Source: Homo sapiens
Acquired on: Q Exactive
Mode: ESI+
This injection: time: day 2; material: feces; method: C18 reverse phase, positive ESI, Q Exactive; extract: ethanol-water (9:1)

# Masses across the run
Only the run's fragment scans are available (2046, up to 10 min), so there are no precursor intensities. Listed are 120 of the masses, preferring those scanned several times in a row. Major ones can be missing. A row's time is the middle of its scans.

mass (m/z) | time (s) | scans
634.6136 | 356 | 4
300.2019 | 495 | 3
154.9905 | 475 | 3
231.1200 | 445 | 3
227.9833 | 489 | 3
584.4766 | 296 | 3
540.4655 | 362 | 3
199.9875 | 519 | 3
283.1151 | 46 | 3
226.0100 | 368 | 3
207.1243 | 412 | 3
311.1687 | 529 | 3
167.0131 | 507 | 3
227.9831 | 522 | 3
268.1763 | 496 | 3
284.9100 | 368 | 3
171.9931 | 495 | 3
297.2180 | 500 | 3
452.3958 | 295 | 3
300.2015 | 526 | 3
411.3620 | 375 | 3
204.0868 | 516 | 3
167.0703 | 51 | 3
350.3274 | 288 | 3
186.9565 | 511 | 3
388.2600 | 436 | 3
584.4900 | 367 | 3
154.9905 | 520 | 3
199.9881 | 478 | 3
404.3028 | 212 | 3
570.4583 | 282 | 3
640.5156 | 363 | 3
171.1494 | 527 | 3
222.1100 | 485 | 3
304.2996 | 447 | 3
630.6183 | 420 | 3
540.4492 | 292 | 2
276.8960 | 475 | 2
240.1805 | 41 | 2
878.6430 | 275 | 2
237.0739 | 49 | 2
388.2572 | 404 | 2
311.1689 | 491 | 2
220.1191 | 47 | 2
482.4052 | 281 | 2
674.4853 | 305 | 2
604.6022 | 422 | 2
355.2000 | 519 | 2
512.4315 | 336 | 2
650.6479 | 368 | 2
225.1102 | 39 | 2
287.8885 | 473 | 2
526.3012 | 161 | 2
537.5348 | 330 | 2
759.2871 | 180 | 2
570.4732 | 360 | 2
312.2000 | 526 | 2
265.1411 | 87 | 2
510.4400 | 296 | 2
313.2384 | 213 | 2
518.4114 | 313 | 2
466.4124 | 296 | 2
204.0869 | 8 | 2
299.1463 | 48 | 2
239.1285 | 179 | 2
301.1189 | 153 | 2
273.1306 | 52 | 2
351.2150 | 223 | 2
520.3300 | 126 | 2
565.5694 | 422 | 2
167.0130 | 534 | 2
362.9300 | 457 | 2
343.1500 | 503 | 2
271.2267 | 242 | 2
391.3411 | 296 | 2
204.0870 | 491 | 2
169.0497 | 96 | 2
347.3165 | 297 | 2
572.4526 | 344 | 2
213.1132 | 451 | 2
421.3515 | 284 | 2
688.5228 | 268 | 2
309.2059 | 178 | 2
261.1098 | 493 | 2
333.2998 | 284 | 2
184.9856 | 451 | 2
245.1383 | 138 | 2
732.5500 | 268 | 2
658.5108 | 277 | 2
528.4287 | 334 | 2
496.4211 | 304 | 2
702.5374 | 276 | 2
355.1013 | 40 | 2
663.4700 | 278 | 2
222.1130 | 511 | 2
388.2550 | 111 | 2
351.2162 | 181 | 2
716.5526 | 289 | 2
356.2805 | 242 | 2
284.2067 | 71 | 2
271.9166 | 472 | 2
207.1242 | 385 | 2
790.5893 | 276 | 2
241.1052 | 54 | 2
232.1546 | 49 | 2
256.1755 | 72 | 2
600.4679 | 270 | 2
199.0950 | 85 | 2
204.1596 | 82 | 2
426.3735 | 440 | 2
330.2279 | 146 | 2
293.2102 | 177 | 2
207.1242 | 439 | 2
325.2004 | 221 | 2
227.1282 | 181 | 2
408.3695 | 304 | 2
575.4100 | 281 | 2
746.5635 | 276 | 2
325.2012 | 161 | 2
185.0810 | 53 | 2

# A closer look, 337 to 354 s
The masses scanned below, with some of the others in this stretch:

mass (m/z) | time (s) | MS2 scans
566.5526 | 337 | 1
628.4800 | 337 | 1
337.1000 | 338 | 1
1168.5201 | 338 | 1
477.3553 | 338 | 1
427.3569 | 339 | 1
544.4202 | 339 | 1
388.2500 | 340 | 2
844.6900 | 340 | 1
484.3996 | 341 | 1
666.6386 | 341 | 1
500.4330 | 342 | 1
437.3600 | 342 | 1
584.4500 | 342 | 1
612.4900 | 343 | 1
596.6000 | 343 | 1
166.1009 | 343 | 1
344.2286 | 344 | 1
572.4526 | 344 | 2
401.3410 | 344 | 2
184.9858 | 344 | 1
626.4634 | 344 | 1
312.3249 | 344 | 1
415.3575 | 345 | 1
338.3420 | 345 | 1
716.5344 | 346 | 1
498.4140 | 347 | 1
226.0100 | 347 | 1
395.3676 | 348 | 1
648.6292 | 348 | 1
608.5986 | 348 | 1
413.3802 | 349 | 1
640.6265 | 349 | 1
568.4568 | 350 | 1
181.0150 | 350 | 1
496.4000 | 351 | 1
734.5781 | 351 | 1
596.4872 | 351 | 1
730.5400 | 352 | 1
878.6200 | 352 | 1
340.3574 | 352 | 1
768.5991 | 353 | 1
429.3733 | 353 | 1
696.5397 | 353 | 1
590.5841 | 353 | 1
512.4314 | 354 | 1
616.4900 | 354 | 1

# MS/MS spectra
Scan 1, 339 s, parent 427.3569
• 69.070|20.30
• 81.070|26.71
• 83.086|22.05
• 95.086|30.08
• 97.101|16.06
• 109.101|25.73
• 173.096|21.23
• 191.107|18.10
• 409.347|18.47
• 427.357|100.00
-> Ion formula C29H47O2+; adduct and structure open.
Possible structures for C29H46O2 [M+H]+ (probability): 7% CCC(CCC(C)C1CCC2(C)C1CCC1C2CC(=O)C2=CC(=O)CCC21C)C(C)C; 6% CCC(CCC(C)C1CCC2C3=CC(=O)C4CC(=O)CCC4(C)C3CCC21C)C(C)C (in silico); 87% other
Assigned peaks: 69.070 = C5H9+; 81.070 = C6H9+; 83.086 = C6H11+; 95.086 = C7H11+; 97.101 = C7H13+; 109.101 = C8H13+; 173.096 = C12H13O+; 191.107 = C12H15O2+; 409.347 = C29H45O+ loss of H2O; 427.357 = precursor

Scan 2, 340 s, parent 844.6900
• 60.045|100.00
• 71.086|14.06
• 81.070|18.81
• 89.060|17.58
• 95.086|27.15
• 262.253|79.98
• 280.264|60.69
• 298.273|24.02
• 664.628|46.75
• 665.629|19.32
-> Tentatively the lipid HexCer 42:1;O4 (C48H93NO10, [M+H]+).
Assigned peaks: 60.045 = C2H6NO+; 71.086 = C5H11+; 81.070 = C6H9+; 95.086 = C7H11+; 262.253 = C18H32N+; 280.264 = C18H34NO+; 298.273 = C18H36NO2+; 664.628 = C42H82NO4+

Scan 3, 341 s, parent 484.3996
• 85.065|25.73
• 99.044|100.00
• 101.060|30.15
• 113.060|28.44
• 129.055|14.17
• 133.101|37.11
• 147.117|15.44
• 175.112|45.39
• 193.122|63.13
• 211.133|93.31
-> Likely formula C28H50O5 ([M+NH4]+, ion C28H54NO5+).
Assigned peaks: 85.065 = C5H9O+; 99.044 = C5H7O2+; 101.060 = C5H9O2+; 113.060 = C6H9O2+; 129.055 = C6H9O3+; 133.101 = C10H13+; 147.117 = C11H15+; 175.112 = C12H15O+; 193.122 = C12H17O2+; 211.133 = C12H19O3+

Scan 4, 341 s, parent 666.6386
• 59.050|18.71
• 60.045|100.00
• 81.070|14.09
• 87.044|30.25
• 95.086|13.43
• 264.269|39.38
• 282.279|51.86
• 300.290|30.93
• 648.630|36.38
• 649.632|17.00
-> Likely formula C42H83NO4 ([M+H]+, ion C42H84NO4+). Likely class: Sphingolipids.
Assigned peaks: 59.050 = C3H7O+; 60.045 = C2H6NO+; 81.070 = C6H9+; 87.044 = C4H7O2+; 95.086 = C7H11+; 264.269 = C18H34N+; 282.279 = C18H36NO+; 300.290 = C18H38NO2+; 648.630 = C42H82NO3+ loss of H2O

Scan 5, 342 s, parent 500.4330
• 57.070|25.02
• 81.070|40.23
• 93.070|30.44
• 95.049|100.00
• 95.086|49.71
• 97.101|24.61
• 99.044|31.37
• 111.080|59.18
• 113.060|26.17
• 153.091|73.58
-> Ranked ion formulas (unconfirmed): C29H58NO5+ 0.63. Assuming C29H58NO5+: assigned product ions: 153.091 C9H13O2+, 113.060 C6H9O2+, 111.080 C7H11O+, 99.044 C5H7O2+, 97.101 C7H13+, 95.086 C7H11+, 95.049 C6H7O+, 93.070 C7H9+, 81.070 C6H9+, 57.070 C4H9+.

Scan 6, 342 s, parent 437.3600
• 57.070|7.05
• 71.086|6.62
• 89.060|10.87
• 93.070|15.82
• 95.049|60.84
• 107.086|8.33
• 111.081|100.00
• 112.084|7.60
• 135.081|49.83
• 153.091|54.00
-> Ion formula probably C27H49O4+.
Assigned peaks: 57.070 = C4H9+; 71.086 = C5H11+; 93.070 = C7H9+; 95.049 = C6H7O+; 107.086 = C8H11+; 111.081 = C7H11O+; 135.081 = C9H11O+; 153.091 = C9H13O2+

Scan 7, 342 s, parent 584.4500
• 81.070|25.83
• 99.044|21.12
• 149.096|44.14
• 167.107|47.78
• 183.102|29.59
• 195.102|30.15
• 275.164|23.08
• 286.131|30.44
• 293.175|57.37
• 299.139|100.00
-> Ion formula probably C33H62NO7+.
Assigned peaks: 81.070 = C6H9+; 99.044 = C5H7O2+; 149.096 = C10H13O+; 167.107 = C10H15O2+; 183.102 = C10H15O3+; 195.102 = C11H15O3+; 275.164 = C17H23O3+; 293.175 = C17H25O4+

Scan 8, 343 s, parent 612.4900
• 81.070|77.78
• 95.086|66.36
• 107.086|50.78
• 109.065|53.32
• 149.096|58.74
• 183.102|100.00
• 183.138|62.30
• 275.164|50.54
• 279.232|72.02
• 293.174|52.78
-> By mass alone: 107.086 C8H11+, 95.086 C7H11+, 81.070 C6H9+.

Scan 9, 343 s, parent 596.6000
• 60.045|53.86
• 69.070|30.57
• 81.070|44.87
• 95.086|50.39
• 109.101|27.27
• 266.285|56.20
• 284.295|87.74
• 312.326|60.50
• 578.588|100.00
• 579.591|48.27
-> Likely formula C38H77NO3 ([M+H]+, ion C38H78NO3+). Likely class: Sphingolipids.
Assigned peaks: 60.045 = C2H6NO+; 69.070 = C5H9+; 81.070 = C6H9+; 95.086 = C7H11+; 109.101 = C8H13+; 266.285 = C18H36N+; 284.295 = C18H38NO+; 312.326 = C20H42NO+; 578.588 = C38H76NO2+ loss of H2O

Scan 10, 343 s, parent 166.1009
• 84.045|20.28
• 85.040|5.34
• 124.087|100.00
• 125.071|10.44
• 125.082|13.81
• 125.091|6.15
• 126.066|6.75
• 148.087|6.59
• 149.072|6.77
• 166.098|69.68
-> No annotation.

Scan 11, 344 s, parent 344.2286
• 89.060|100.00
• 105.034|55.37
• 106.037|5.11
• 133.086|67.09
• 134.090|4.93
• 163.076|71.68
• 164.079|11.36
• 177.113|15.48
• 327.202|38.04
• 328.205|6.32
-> Likely heptaethylene glycol, OCCOCCOCCOCCOCCOCCOCCO (C14H30O8, [M+NH4]+). Likely class: Organooxygen compounds.
Possible structures for C14H30O8 [M+NH4]+ (probability): 89% heptaethylene glycol, OCCOCCOCCOCCOCCOCCOCCO; 11% other
Assigned peaks: 89.060 = C4H9O2+ from *CCOCCO; 105.034 = C7H5O+; 133.086 = C6H13O3+ from *CCOCCOCCO; 163.076 = C10H11O2+; 177.113 = C8H17O4+ from *CCOCCOCCOCCO; 327.202 = C14H31O8+ loss of NH3

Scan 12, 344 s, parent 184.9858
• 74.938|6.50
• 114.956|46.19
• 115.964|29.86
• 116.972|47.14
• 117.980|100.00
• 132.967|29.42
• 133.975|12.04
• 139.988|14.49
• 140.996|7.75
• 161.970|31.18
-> Likely inorganic or metal-containing ion.

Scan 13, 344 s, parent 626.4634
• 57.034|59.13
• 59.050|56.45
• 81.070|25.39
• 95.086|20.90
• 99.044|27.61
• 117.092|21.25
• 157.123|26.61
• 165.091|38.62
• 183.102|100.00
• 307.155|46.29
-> Ranked ion formulas (unconfirmed): C35H64NO8+ 0.51. Assuming C35H64NO8+: fragment formulas: 307.155 C17H23O5+, 183.102 C10H15O3+, 165.091 C10H13O2+, 157.123 C9H17O2+, 117.092 C6H13O2+, 99.044 C5H7O2+, 95.086 C7H11+, 81.070 C6H9+, 59.050 C3H7O+, 57.034 C3H5O+.

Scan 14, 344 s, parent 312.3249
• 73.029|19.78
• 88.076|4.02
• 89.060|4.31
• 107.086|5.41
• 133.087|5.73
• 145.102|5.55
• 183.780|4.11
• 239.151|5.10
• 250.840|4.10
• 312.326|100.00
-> Ion formula C20H42NO+; adduct and structure open. This scan alone may not settle the call.

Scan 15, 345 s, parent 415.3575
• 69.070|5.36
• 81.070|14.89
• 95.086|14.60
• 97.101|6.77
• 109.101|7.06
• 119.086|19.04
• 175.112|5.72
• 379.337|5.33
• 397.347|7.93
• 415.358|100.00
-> Likely formula C28H46O2 ([M+H]+, ion C28H47O2+).
Possible structures for C28H46O2 [M+H]+ (probability): 12% 7-Ketocampesterol, CC(C)C(C)CCC(C)C1CCC2C3C(=O)C=C4CC(O)CCC4(C)C3CCC12C; 10% CC(C)C(C)CCC(C)C1CCC2C3C(C=O)=C4CC(O)CCC4(C)C3CCC12C; 4% 5a-Campestan-3,6-dion, CC(C)C(C)CCC(C)C1CCC2C3CC(=O)C4CC(=O)CCC4(C)C3CCC12C; 4% CCC(CCCC1CCC2C3C(=O)C=C4CC(O)CCC4(C)C3CCC12C)C(C)C; 3% CC(CCCC(C)(C)C)C1CCC2C3C(=O)C=C4CC(O)CCC4(C)C3CCC12C; 67% other
Assigned peaks: 69.070 = C5H9+; 81.070 = C6H9+; 95.086 = C7H11+; 97.101 = C7H13+; 109.101 = C8H13+; 119.086 = C9H11+; 175.112 = C12H15O+; 379.337 = C28H43+ loss of 2 H2O; 397.347 = C28H45O+ loss of H2O; 415.358 = precursor

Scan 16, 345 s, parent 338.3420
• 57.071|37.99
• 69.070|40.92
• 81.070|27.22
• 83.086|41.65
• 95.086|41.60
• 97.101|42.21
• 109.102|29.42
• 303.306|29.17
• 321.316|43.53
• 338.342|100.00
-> [M+H]+ of FA 22:1 amide, C22H43NO; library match, given at the level the spectrum supports. Double-bond position and branching are not determined.
Assigned peaks: 57.071 = C4H9+; 69.070 = C5H9+; 81.070 = C6H9+; 83.086 = C6H11+; 95.086 = C7H11+; 97.101 = C7H13+; 109.102 = C8H13+; 303.306 = C22H39+ loss of H2O + NH3; 321.316 = C22H41O+ loss of NH3; 338.342 = precursor

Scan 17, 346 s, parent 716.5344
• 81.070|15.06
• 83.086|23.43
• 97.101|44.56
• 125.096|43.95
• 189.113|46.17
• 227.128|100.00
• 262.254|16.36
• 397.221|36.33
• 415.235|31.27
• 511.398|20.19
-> Ion formula probably C39H74NO10+.
Assigned peaks: 81.070 = C6H9+; 83.086 = C6H11+; 97.101 = C7H13+; 125.096 = C8H13O+; 189.113 = C9H17O4+; 227.128 = C12H19O4+; 262.254 = C18H32N+; 415.235 = C21H35O8+; 511.398 = C30H55O6+

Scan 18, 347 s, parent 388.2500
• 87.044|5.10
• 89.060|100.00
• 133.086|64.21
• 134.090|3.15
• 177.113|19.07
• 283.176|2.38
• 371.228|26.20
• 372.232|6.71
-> By mass alone: 89.060 C4H9O2+, 87.044 C4H7O2+. Possible markers: 89.060 (polyethylene glycol unit). Ranked ion formulas (unconfirmed): C20H38NO4S+ 0.11.

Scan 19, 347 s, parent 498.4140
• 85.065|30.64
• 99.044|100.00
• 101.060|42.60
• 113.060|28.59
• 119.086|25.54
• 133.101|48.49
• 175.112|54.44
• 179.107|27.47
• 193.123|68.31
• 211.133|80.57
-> Ion formula probably C29H56NO5+. This ion alone may not settle the call.
Assigned peaks: 85.065 = C5H9O+; 99.044 = C5H7O2+; 101.060 = C5H9O2+; 113.060 = C6H9O2+; 119.086 = C9H11+; 133.101 = C10H13+; 175.112 = C12H15O+; 179.107 = C11H15O2+; 193.123 = C12H17O2+; 211.133 = C12H19O3+

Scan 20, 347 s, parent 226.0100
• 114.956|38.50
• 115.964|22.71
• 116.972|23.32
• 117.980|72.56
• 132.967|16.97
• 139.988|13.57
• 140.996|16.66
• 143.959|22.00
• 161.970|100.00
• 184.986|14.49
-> Likely inorganic or metal-containing ion.

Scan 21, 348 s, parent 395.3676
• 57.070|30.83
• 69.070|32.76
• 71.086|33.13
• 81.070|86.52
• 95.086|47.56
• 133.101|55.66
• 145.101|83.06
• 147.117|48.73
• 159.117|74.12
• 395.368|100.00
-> Likely formula C29H50O2 ([M+H-2H2O]+, ion C29H47+). Likely class: Steroids and steroid derivatives.
Assigned peaks: 57.070 = C4H9+; 69.070 = C5H9+; 71.086 = C5H11+; 81.070 = C6H9+; 95.086 = C7H11+; 133.101 = C10H13+; 145.101 = C11H13+; 147.117 = C11H15+; 159.117 = C12H15+; 395.368 = precursor

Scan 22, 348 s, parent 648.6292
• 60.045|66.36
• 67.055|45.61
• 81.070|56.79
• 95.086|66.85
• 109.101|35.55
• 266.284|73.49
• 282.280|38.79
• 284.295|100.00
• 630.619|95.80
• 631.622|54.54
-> Likely formula C42H81NO3 ([M+H]+, ion C42H82NO3+). Likely class: Sphingolipids.
Assigned peaks: 60.045 = C2H6NO+; 67.055 = C5H7+; 81.070 = C6H9+; 95.086 = C7H11+; 109.101 = C8H13+; 266.284 = C18H36N+; 282.280 = C18H36NO+; 284.295 = C18H38NO+; 630.619 = C42H80NO2+ loss of H2O

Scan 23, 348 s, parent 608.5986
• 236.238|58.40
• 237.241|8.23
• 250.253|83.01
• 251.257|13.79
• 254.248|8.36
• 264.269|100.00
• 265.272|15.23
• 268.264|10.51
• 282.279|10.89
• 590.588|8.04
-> Lipid: Cer 39:1;O2 (C39H77NO3, [M+H]+).
Assigned peaks: 236.238 = C16H30N+; 250.253 = C17H32N+; 254.248 = C16H32NO+; 264.269 = C18H34N+; 268.264 = C17H34NO+; 282.279 = C18H36NO+; 590.588 = C39H76NO2+ loss of H2O

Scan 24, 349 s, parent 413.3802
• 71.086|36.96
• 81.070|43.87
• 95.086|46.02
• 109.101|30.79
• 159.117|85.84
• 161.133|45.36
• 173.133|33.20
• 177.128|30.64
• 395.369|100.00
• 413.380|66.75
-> Ion formula C29H49O+; adduct and structure open.
Assigned peaks: 71.086 = C5H11+; 81.070 = C6H9+; 95.086 = C7H11+; 109.101 = C8H13+; 159.117 = C12H15+; 161.133 = C12H17+; 173.133 = C13H17+; 177.128 = C12H17O+; 395.369 = C29H47+ loss of H2O; 413.380 = precursor

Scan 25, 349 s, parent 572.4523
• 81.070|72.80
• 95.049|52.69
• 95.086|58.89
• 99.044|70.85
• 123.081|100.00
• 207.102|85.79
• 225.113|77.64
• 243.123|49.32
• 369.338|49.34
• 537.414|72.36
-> Ion formula probably C32H62NO7+.
Assigned peaks: 81.070 = C6H9+; 95.049 = C6H7O+; 95.086 = C7H11+; 99.044 = C5H7O2+; 123.081 = C8H11O+; 207.102 = C12H15O3+; 225.113 = C12H17O4+; 243.123 = C12H19O5+; 369.338 = C23H45O3+; 537.414 = C32H57O6+ loss of H2O + NH3

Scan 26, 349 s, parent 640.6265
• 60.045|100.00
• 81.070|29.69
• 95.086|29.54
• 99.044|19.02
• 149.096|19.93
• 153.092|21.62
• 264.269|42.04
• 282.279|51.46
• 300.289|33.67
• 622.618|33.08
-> Likely formula C40H81NO4 ([M+H]+, ion C40H82NO4+). Likely class: Sphingolipids.
Assigned peaks: 60.045 = C2H6NO+; 81.070 = C6H9+; 95.086 = C7H11+; 99.044 = C5H7O2+; 149.096 = C10H13O+; 153.092 = C9H13O2+; 264.269 = C18H34N+; 282.279 = C18H36NO+; 300.289 = C18H38NO2+; 622.618 = C40H80NO3+ loss of H2O

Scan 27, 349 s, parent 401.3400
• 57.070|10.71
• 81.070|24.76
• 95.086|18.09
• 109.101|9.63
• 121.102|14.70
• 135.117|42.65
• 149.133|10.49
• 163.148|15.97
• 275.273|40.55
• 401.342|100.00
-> Ion formula C27H45O2+; adduct and structure open.
Assigned peaks: 57.070 = C4H9+; 81.070 = C6H9+; 95.086 = C7H11+; 109.101 = C8H13+; 121.102 = C9H13+; 135.117 = C10H15+; 149.133 = C11H17+; 163.148 = C12H19+; 275.273 = C20H35+; 401.342 = precursor

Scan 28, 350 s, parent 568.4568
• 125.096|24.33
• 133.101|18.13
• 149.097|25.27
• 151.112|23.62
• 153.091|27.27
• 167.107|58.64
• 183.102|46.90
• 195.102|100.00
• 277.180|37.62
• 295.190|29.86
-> Likely formula C33H58O6 ([M+NH4]+, ion C33H62NO6+).
Assigned peaks: 125.096 = C8H13O+; 133.101 = C10H13+; 149.097 = C10H13O+; 151.112 = C10H15O+; 153.091 = C9H13O2+; 167.107 = C10H15O2+; 183.102 = C10H15O3+; 195.102 = C11H15O3+; 277.180 = C17H25O3+; 295.190 = C17H27O4+

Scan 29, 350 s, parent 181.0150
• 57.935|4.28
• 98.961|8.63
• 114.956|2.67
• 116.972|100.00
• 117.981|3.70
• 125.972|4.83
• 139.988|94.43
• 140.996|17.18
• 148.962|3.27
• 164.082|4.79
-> Likely inorganic or metal-containing ion.

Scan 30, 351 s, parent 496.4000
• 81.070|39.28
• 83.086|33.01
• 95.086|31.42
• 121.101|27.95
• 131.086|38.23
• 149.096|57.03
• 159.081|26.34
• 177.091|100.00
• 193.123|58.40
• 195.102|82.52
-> Likely formula C29H50O5 ([M+NH4]+, ion C29H54NO5+).
Assigned peaks: 81.070 = C6H9+; 83.086 = C6H11+; 95.086 = C7H11+; 121.101 = C9H13+; 131.086 = C10H11+; 149.096 = C10H13O+; 159.081 = C11H11O+; 177.091 = C11H13O2+; 193.123 = C12H17O2+; 195.102 = C11H15O3+

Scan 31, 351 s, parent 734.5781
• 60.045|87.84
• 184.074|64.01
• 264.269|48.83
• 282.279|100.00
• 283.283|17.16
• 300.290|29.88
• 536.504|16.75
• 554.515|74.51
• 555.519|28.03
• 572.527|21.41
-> Precursor loses C6H10O5 to 572.527, C6H12O6 to 554.515. Ranked ion formulas (unconfirmed): C40H80NO10+ 0.55. Assuming C40H80NO10+: assigned ions: 572.527 C34H70NO5+, 554.515 C34H68NO4+, 536.504 C34H66NO3+, 300.290 C18H38NO2+, 282.279 C18H36NO+, 264.269 C18H34N+, 60.045 C2H6NO+. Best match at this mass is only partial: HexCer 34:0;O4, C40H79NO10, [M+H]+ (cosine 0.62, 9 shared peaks).

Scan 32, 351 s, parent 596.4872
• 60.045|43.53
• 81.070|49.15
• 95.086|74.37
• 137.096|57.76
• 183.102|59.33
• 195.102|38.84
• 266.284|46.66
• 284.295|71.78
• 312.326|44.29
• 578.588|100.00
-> Ion formula C35H66NO6+; adduct and structure open. This scan alone may not settle the call.
Assigned peaks: 81.070 = C6H9+; 95.086 = C7H11+; 137.096 = C9H13O+; 183.102 = C10H15O3+; 195.102 = C11H15O3+; 266.284 = C18H36N+; 284.295 = C18H38NO+; 312.326 = C20H42NO+

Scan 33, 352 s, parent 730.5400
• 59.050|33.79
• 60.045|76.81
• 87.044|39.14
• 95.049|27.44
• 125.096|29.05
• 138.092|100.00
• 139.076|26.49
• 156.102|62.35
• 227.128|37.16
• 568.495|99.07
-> Ranked ion formulas (unconfirmed): C40H77NO8P+ 0.56. Top candidate: [M+H]+ of C40H76NO8P. Assuming C40H77NO8P+: fragment formulas: 568.495 C34H66NO5+, 227.128 C12H19O4+, 156.102 C8H14NO2+, 139.076 C8H11O2+, 138.092 C8H12NO+, 125.096 C8H13O+, 95.049 C6H7O+, 87.044 C4H7O2+, 60.045 C2H6NO+, 59.050 C3H7O+.

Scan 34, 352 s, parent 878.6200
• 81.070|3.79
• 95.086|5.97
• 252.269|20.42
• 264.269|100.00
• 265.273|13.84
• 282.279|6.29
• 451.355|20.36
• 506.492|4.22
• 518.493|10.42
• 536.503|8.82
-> Tentatively the lipid Hex2Cer 34:1;O3 (C46H87NO14, [M+H]+).
Assigned peaks: 95.086 = C7H11+; 252.269 = C17H34N+; 264.269 = C18H34N+; 282.279 = C18H36NO+; 451.355 = C31H47O2+; 506.492 = C33H64NO2+; 518.493 = C34H64NO2+; 536.503 = C34H66NO3+

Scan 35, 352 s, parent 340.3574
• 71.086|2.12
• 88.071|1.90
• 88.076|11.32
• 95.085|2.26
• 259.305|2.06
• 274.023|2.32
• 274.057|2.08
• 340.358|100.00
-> Ion formula probably C22H46NO+.
Possible structures for C22H45NO [M+H]+ (probability): 22% Docosanamide, CCCCCCCCCCCCCCCCCCCCCC(N)=O; 5% 4-octadecylmorpholine, CCCCCCCCCCCCCCCCCCN1CCOCC1; 73% other
Assigned peaks: 71.086 = C5H11+; 88.076 = C4H10NO+; 95.085 = C7H11+; 340.358 = precursor

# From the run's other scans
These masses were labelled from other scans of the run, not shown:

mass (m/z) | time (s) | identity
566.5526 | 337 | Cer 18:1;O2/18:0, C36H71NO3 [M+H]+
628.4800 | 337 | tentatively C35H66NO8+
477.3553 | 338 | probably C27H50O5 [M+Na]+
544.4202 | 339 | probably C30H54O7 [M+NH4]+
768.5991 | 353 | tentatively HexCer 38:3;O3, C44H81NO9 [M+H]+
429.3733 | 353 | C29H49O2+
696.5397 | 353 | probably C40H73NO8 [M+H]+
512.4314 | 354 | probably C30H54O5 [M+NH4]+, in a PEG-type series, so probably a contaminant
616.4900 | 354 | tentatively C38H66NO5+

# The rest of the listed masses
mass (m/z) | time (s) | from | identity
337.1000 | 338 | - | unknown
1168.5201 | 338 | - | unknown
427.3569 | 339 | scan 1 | C29H47O2+
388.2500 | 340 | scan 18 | unknown
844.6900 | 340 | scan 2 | tentatively HexCer 42:1;O4, C48H93NO10 [M+H]+
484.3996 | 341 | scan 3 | probably C28H50O5 [M+NH4]+
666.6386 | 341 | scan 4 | probably C42H83NO4 [M+H]+
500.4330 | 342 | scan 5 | unknown
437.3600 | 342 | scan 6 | tentatively C27H49O4+
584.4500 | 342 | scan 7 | tentatively C33H62NO7+
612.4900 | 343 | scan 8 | unknown
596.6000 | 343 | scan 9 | probably C38H77NO3 [M+H]+
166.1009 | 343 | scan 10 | unknown
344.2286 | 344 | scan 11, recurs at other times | likely heptaethylene glycol, C14H30O8 [M+NH4]+, usually a lab contaminant (perhaps background, or a peak's tail)
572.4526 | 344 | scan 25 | tentatively C32H62NO7+
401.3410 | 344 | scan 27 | C27H45O2+
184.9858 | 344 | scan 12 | probably an inorganic or metal-containing ion
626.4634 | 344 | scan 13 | unknown
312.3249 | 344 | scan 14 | probably C20H42NO+
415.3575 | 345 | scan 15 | probably C28H46O2 [M+H]+
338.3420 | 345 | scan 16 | putatively FA 22:1 amide, C22H43NO [M+H]+, usually a lab contaminant
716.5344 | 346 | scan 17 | tentatively C39H74NO10+
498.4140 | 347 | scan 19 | tentatively C29H56NO5+
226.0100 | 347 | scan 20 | probably an inorganic or metal-containing ion
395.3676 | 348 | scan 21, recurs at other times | probably C29H50O2 [M+H-2H2O]+ (perhaps background, or a peak's tail)
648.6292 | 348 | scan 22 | probably C42H81NO3 [M+H]+
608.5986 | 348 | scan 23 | Cer 39:1;O2, C39H77NO3 [M+H]+
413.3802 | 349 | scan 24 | C29H49O+
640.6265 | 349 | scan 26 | probably C40H81NO4 [M+H]+
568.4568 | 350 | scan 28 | probably C33H58O6 [M+NH4]+
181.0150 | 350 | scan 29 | probably an inorganic or metal-containing ion
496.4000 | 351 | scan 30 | probably C29H50O5 [M+NH4]+
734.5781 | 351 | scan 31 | unknown
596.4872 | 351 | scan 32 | probably C35H66NO6+
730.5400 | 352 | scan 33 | unknown
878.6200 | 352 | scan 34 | tentatively Hex2Cer 34:1;O3, C46H87NO14 [M+H]+
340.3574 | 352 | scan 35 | tentatively C22H46NO+
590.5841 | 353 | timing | probably [M+H-H2O]+ of the molecule that gives 608.5986 (Cer 39:1;O2)

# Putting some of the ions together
- At 348 s, 2 masses probably come from one molecule, Cer 39:1;O2 (C39H77NO3): 608.5986 [M+H]+ and 590.5841 [M+H-H2O]+.